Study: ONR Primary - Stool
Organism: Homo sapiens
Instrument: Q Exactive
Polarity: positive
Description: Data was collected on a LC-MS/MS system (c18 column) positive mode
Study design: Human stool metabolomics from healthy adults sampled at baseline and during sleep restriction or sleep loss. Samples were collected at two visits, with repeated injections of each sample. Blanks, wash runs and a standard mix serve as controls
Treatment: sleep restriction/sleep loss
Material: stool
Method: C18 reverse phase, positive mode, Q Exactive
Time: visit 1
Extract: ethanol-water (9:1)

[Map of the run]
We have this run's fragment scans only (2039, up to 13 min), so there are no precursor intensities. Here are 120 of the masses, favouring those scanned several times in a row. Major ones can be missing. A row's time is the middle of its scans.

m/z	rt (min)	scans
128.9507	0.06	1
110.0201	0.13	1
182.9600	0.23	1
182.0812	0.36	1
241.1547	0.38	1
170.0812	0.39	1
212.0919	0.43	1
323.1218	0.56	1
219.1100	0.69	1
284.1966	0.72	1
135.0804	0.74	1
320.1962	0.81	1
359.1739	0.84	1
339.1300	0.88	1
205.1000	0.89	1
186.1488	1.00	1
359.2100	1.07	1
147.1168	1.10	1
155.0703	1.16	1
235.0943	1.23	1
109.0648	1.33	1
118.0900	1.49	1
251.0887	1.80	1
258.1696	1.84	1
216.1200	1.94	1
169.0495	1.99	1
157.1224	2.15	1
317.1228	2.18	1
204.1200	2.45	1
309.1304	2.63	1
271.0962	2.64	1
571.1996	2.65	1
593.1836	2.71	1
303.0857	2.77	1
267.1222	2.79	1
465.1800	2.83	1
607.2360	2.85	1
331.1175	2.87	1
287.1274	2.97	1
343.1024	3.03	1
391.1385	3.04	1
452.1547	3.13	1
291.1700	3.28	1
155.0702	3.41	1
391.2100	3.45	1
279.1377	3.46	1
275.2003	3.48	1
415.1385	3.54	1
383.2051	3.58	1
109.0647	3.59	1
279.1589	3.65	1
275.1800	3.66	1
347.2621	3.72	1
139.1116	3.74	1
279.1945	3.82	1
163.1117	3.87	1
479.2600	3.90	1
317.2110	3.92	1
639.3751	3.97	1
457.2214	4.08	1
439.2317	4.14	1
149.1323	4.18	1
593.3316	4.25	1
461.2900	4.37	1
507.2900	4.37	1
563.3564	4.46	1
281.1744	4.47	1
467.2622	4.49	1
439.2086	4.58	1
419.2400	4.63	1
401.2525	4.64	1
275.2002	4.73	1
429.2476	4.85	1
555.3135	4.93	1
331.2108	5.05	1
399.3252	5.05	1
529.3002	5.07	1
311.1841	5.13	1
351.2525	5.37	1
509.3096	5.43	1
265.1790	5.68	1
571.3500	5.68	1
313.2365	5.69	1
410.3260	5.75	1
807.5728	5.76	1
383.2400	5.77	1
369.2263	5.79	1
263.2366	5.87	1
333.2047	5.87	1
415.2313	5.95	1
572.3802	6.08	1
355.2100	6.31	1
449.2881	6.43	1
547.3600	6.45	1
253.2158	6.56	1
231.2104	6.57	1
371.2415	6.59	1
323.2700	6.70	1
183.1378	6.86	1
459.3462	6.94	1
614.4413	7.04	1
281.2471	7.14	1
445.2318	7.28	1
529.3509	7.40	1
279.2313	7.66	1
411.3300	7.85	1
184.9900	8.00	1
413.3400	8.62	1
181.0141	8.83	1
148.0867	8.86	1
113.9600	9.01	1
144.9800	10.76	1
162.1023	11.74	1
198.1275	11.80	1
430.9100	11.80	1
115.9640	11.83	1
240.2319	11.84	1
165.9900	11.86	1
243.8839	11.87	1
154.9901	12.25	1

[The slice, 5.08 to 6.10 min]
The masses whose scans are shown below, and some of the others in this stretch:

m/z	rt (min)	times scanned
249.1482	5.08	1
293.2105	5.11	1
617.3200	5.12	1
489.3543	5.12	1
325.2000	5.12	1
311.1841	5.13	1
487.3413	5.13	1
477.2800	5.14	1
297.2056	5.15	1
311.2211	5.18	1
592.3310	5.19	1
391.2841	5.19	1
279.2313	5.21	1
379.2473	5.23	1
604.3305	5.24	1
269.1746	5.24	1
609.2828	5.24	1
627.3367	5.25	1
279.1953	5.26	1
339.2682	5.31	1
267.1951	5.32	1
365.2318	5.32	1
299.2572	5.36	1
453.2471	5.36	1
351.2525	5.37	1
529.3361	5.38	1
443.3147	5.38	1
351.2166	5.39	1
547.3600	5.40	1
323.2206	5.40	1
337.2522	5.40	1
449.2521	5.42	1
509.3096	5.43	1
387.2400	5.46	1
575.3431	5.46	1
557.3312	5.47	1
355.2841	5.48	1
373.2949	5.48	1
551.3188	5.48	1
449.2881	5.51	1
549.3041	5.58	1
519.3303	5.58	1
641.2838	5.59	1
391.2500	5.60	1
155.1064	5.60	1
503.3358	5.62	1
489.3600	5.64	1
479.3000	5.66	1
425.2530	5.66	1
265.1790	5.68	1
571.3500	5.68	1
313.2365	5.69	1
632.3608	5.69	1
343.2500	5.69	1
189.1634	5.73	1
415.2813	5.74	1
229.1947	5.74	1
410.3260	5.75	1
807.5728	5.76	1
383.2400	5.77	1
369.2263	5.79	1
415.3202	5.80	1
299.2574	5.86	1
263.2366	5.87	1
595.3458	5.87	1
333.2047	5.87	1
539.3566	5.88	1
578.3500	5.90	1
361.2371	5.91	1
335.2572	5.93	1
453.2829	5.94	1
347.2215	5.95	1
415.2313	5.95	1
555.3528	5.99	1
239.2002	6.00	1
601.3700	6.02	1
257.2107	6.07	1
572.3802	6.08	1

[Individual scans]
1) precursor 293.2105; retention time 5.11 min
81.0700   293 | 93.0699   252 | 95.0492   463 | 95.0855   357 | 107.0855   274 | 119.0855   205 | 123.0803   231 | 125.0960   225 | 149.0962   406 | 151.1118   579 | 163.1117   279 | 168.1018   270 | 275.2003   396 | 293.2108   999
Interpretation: Assigned ions: 151.1118 C10H15O+, 95.0492 C6H7O+. Composition C18H29O3+; not identified further. Confidence 1.00.

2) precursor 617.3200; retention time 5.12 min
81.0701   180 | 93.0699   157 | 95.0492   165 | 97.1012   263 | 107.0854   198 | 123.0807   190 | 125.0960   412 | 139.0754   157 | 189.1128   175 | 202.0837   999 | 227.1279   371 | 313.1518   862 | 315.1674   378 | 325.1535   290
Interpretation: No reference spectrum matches. No formula scored well. By mass alone: 107.0854 C8H11+, 97.1012 C7H13+, 95.0492 C6H7O+, 93.0699 C7H9+, 81.0701 C6H9+.

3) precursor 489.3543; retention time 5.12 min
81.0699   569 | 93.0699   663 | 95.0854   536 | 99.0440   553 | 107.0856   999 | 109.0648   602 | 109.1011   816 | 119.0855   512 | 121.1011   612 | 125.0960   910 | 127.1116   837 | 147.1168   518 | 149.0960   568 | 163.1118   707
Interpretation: Composition C30H49O5+; not identified further. Confidence 1.00. Likely class: Prenol lipids.

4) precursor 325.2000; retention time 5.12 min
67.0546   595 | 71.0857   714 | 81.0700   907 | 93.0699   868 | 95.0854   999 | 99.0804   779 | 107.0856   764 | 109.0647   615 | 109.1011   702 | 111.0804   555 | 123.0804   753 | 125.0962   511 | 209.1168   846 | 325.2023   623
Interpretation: Assigned product ions: 209.1168 C12H17O3+, 95.0854 C7H11+, 93.0699 C7H9+, 81.0700 C6H9+. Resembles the [M+H-H2O]+ spectrum of FA 18:3;O2 (m/z 293.2111); the precursor differs by +O2. That gives C18H29O5+. The scaffold is a hypothesis.

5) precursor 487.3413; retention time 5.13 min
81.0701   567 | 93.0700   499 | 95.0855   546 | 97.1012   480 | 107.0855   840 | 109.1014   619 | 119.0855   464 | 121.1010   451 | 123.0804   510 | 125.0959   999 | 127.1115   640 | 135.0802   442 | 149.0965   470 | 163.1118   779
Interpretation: Composition C30H47O5+; not identified further. Confidence 0.99.

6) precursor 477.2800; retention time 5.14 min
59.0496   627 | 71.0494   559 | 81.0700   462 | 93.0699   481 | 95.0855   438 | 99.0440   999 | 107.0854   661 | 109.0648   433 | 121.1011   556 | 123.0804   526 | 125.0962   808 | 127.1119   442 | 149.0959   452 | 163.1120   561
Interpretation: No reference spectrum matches. No formula scored well. By mass alone: 163.1120 C11H15O+, 107.0854 C8H11+, 99.0440 C5H7O2+, 71.0494 C4H7O+, 59.0496 C3H7O+.

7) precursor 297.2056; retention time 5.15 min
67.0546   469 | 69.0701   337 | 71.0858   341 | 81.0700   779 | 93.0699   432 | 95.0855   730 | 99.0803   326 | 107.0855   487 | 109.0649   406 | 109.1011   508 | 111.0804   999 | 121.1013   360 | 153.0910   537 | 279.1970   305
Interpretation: Ion C17H29O4+, likely [M+H]+ of C17H28O4; structure open. Confidence 0.75.

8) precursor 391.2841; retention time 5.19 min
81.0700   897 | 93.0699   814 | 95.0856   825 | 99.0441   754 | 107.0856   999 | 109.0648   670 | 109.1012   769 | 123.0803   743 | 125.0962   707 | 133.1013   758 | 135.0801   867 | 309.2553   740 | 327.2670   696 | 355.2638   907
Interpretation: Fragment formulas: 355.2638 C24H35O2+, 109.1012 C8H13+, 107.0856 C8H11+, 95.0856 C7H11+, 93.0699 C7H9+, 81.0700 C6H9+. Ion C24H39O4+, likely [M+H]+ of C24H38O4; structure open. Confidence 0.84.

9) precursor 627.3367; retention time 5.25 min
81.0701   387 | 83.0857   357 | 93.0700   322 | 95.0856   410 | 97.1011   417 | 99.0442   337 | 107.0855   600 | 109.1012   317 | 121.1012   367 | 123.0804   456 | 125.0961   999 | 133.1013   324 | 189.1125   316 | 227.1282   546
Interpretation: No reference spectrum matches. Candidate ion formulas, none certain: C32H51O12+, score 0.71. The first would be C32H50O12 as [M+H]+. Under C32H51O12+: assigned product ions: 227.1282 C12H19O4+, 107.0855 C8H11+, 97.1011 C7H13+, 95.0856 C7H11+, 83.0857 C6H11+, 81.0701 C6H9+.

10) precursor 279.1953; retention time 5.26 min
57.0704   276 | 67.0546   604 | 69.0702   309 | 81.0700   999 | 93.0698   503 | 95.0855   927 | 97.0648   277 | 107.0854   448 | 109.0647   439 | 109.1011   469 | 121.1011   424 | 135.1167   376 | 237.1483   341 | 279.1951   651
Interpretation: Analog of FA 18:3;O; mass difference -16.0313, -CH4. That gives C17H26O3 ([M+H]+). Treat the relationship as a lead only.

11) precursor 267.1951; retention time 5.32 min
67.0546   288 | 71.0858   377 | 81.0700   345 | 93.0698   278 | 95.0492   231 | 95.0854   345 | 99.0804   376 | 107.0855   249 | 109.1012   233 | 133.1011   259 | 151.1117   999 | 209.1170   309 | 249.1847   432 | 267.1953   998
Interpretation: Assigned product ions: 249.1847 C16H25O2+, 151.1117 C10H15O+, 71.0858 C5H11+. Level 3: related to FA 18:3;O, with -C2H4 (-28.0313 Da). Likely C16H26O3, observed as [M+H]+. The scaffold is a hypothesis.

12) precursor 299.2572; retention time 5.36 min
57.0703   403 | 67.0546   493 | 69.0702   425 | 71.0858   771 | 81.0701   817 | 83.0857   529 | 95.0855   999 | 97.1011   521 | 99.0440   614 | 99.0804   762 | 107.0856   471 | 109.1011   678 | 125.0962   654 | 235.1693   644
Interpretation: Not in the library, but it fragments like FA 18:3;O offset by +4.0313 = +H4. Ion C18H35O3+, neutral C18H34O3. The formula is firmer than the structure.

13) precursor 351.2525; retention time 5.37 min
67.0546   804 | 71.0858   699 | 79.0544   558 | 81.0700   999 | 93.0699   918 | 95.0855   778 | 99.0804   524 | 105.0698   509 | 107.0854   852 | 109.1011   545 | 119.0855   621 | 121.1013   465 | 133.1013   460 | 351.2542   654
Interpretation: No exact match. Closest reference: FA 18:3;O ([M+H]+ 295.2268), shifted by +56.0262 (+C3H4O). That gives C21H34O4 ([M+H]+). The link is tentative.

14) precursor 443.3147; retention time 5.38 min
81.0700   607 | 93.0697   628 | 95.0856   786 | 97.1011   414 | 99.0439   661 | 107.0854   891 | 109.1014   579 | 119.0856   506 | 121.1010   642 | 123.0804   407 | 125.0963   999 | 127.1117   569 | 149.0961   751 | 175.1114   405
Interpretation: Ion C28H43O4+, likely [M+H]+ of C28H42O4; structure open. Confidence 0.72.

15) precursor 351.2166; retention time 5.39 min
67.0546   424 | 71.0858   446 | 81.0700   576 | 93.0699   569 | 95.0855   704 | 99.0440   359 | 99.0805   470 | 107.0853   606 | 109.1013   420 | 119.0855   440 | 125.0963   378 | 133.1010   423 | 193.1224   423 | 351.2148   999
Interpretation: Fragments: 107.0853 C8H11+, 95.0855 C7H11+, 81.0700 C6H9+. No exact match. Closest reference: FA 18:3;O2 ([M+H-H2O]+ 293.2111), shifted by +58.0055 (+C2H2O2). That gives C20H31O5+. The link is tentative.

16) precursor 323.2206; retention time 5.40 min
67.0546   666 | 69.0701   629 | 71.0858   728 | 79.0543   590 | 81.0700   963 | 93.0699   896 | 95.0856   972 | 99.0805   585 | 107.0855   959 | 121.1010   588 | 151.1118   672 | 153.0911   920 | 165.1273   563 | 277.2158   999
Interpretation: Fragments: 277.2158 C18H29O2+, 107.0855 C8H11+, 95.0856 C7H11+, 81.0700 C6H9+. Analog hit: FA 18:3;O | [M+H]+ | delta +27.9949 | +CO. Ion C19H31O4+, neutral C19H30O4. The link is tentative.

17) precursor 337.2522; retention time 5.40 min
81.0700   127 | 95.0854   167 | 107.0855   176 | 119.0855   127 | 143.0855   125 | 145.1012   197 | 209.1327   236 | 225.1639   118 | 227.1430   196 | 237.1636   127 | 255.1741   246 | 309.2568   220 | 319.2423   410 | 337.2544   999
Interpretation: Peaks explained: 319.2423 C24H31+, 309.2568 C23H33+, 255.1741 C18H23O+, 209.1327 C16H17+. Composition C24H33O+; not identified further. Confidence 0.90.

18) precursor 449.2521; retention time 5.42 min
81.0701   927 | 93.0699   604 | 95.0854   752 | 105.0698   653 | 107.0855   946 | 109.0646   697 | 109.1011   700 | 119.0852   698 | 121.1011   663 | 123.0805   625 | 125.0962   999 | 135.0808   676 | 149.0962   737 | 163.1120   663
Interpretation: Formula only (level 4): C25H36O7, [M+H]+.

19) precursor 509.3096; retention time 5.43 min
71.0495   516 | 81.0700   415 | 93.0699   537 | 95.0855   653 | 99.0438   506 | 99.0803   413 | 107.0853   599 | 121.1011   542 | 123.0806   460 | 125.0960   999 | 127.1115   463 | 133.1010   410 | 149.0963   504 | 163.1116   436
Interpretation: Fragments: 127.1115 C8H15O+, 107.0853 C8H11+, 99.0438 C5H7O2+, 95.0855 C7H11+, 93.0699 C7H9+, 71.0495 C4H7O+. Formula C28H44O8 ([M+H]+), rings plus double bonds: 7. No structure assigned.

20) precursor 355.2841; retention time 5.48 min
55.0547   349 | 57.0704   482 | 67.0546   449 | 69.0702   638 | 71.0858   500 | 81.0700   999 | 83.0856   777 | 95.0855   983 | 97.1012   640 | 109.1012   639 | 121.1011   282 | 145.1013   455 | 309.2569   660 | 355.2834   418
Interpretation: Composition C21H39O4+; not identified further. Confidence 1.00.

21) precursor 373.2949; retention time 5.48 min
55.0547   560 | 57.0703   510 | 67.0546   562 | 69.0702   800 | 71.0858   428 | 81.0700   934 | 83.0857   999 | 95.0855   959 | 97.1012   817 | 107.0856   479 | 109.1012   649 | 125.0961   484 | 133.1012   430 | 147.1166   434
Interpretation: Tentatively the lipid MG 18:1;O (C21H40O5, [M+H]+). Confidence 0.55.

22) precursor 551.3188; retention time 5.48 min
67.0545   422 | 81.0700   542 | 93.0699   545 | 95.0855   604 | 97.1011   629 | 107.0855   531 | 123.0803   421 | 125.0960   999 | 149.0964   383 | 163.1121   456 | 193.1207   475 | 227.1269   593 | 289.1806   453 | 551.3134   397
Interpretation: Best ion formula, uncertain: C28H48NaO9+. Another ion of the same compound would help confirm this. Confidence 0.60.

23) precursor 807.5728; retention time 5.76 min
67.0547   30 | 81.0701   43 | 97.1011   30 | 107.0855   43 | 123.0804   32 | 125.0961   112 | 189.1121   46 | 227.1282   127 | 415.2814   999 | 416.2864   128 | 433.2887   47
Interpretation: Peaks explained: 433.2887 C33H37+, 415.2814 C24H40NaO4+, 227.1282 C12H19O4+. Best ion formula, uncertain: C48H80NaO8+. Confidence 0.81.

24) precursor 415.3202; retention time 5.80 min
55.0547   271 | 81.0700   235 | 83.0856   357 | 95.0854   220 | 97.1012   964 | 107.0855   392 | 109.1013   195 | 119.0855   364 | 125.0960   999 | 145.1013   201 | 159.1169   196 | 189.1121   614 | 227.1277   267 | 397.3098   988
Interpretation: Composition C27H43O3+; not identified further. This scan alone may not settle the call. Confidence 0.96.

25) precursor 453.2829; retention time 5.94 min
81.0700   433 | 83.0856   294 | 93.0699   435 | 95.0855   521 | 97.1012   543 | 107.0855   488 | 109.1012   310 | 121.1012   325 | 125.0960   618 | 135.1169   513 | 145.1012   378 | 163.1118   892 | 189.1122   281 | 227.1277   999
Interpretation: Best formula C25H40O7 as [M+H]+; not identified further.

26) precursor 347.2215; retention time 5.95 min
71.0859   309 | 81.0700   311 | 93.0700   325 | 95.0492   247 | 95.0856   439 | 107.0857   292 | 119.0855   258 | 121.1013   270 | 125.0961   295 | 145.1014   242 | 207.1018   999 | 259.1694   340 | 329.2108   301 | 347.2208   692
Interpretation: Fragments: 259.1694 C17H23O2+, 207.1018 C12H15O3+, 95.0856 C7H11+. Ion C21H31O4+, likely [M+H]+ of C21H30O4; structure open. Confidence 0.77.

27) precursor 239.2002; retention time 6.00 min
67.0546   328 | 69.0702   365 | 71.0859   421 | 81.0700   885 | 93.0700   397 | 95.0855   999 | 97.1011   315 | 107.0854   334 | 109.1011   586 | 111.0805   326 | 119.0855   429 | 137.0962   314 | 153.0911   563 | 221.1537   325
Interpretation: Composition C15H27O2+; not identified further. Confidence 1.00.

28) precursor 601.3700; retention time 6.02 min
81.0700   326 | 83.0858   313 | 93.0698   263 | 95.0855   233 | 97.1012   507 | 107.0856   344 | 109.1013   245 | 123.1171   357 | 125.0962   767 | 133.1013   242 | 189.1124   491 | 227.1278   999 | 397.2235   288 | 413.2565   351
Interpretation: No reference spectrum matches. Candidate ion formulas, none certain: C33H54NaO8+, score 0.23; C30H53N2O10+, score 0.18. By mass alone: 123.1171 C9H15+, 107.0856 C8H11+, 97.1012 C7H13+, 83.0858 C6H11+, 81.0700 C6H9+.

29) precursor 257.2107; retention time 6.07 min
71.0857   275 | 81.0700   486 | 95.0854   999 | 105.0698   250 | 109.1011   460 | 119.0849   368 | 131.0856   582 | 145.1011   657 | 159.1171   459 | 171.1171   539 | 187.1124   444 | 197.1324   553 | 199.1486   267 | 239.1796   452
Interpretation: Ion C15H29O3+, likely [M+H]+ of C15H28O3; structure open. Confidence 0.86.

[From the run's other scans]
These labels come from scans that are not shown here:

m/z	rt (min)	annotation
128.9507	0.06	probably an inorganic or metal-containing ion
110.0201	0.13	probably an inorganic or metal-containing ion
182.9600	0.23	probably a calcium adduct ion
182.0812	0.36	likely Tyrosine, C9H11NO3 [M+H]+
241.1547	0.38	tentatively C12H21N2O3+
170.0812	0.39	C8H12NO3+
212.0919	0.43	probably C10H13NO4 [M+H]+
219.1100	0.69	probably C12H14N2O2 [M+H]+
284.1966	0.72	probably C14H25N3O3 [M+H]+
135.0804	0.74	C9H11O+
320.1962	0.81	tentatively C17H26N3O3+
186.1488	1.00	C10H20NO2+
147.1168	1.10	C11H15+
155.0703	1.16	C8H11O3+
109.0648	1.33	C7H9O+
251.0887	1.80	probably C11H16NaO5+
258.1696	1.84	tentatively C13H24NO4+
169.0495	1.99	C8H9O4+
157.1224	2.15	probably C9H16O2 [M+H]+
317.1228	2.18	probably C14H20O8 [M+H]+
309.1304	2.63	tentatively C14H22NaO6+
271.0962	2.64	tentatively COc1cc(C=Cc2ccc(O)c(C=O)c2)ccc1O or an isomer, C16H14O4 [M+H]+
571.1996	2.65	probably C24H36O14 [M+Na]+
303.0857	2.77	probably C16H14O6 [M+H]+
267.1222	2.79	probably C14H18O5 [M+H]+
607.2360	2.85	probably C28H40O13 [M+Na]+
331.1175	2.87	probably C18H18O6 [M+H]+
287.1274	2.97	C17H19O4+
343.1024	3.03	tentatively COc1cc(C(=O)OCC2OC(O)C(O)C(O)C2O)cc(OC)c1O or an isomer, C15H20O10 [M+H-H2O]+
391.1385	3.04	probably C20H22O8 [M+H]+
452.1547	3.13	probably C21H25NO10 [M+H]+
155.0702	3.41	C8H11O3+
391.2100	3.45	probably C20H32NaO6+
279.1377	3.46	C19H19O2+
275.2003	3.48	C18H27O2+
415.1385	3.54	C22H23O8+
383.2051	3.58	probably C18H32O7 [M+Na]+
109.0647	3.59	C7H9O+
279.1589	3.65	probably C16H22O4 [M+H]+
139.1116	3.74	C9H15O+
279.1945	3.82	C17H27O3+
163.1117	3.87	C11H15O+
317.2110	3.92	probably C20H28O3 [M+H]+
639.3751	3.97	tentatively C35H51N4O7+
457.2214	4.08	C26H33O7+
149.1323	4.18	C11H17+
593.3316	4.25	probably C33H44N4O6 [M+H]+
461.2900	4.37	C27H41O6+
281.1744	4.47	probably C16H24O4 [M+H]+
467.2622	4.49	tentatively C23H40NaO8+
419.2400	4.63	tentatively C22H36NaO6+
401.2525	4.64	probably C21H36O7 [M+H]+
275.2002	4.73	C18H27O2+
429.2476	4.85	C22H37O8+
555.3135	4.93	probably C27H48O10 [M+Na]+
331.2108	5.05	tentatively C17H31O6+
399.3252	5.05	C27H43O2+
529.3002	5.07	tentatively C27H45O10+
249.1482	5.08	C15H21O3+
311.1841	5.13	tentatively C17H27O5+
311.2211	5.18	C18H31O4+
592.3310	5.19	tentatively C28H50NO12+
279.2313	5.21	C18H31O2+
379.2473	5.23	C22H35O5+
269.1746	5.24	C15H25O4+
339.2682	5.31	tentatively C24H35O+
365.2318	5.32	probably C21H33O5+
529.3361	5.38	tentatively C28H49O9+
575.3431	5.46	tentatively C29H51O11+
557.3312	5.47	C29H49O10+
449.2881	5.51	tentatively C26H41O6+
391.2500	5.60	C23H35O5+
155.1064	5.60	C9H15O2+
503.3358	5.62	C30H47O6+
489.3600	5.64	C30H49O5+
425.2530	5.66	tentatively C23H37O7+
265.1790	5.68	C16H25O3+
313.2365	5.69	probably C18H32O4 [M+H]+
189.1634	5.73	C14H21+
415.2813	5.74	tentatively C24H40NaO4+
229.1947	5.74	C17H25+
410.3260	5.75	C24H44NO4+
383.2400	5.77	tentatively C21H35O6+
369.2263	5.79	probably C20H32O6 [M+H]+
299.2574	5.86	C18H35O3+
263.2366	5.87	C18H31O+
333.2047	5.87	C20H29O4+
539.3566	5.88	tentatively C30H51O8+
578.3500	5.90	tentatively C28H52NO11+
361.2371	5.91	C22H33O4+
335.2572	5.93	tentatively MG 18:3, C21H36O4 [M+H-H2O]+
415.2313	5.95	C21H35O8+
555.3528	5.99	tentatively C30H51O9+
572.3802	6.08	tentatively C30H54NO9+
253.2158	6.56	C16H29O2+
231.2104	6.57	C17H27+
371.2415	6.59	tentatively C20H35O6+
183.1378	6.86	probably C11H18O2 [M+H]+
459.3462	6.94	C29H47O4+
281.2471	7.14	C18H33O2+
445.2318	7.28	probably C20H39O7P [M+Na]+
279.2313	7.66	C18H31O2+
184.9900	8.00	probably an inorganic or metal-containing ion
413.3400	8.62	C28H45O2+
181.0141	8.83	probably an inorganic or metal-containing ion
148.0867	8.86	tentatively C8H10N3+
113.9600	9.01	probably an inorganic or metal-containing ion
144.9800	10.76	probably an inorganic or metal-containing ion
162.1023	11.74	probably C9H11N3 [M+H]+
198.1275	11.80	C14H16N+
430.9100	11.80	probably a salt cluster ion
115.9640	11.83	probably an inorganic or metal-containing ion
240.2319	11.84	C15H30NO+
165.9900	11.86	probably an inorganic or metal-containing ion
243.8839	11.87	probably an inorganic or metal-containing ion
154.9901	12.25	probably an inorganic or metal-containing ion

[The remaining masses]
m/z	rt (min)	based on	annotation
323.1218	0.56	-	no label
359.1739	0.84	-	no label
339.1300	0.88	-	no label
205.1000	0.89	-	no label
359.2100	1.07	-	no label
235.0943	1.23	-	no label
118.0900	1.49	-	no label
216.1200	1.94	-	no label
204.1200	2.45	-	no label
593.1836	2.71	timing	probably [M+2Na-H]+ of the molecule that gives 571.1996 (C24H36O14)
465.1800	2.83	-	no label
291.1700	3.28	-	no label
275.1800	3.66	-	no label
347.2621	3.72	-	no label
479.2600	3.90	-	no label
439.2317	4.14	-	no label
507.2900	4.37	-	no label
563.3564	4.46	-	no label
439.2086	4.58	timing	probably [M+K]+ of the molecule that gives 401.2525 (C21H36O7)
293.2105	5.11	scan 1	C18H29O3+
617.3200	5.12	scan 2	no label
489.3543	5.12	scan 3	C30H49O5+
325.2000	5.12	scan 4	C18H29O5+
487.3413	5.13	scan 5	C30H47O5+
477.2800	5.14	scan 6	no label
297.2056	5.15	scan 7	probably C17H28O4 [M+H]+
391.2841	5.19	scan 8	probably C24H38O4 [M+H]+
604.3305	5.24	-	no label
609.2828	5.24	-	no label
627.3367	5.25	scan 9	no label
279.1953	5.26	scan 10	probably C17H26O3 [M+H]+
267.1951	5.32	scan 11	probably C16H26O3 [M+H]+
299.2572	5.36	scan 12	C18H35O3+
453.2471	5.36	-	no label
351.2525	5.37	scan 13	probably C21H34O4 [M+H]+
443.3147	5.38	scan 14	probably C28H42O4 [M+H]+
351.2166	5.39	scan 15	C20H31O5+
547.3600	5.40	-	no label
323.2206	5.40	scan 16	probably C19H30O4 [M+H]+
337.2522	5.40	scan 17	C24H33O+
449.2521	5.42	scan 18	probably C25H36O7 [M+H]+
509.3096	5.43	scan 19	probably C28H44O8 [M+H]+
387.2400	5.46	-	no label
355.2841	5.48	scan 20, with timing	probably [M+H-H2O]+ of the molecule that gives 373.2949 (tentatively MG 18:1;O)
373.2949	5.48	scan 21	tentatively MG 18:1;O, C21H40O5 [M+H]+
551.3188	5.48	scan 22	tentatively C28H48NaO9+
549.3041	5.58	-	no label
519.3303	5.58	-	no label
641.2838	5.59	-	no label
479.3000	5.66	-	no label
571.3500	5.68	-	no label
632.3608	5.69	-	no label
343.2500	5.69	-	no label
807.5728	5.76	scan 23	tentatively C48H80NaO8+
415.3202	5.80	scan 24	probably C27H43O3+
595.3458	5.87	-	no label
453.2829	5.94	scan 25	probably C25H40O7 [M+H]+
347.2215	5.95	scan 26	probably C21H30O4 [M+H]+
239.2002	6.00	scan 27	C15H27O2+
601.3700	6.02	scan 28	no label
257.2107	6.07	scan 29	probably C15H28O3 [M+H]+
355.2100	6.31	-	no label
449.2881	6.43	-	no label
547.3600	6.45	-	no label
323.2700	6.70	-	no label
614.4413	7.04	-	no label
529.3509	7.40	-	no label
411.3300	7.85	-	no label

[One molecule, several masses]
- At 2.65 min, 2 masses probably come from one molecule, C24H36O14: 571.1996 [M+Na]+ and 593.1836 [M+2Na-H]+.
- At 4.64 min, 2 masses probably come from one molecule, C21H36O7: 401.2525 [M+H]+ and 439.2086 [M+K]+.
- At 5.48 min, 2 masses probably come from one molecule, tentatively MG 18:1;O (C21H40O5): 373.2949 [M+H]+ and 355.2841 [M+H-H2O]+.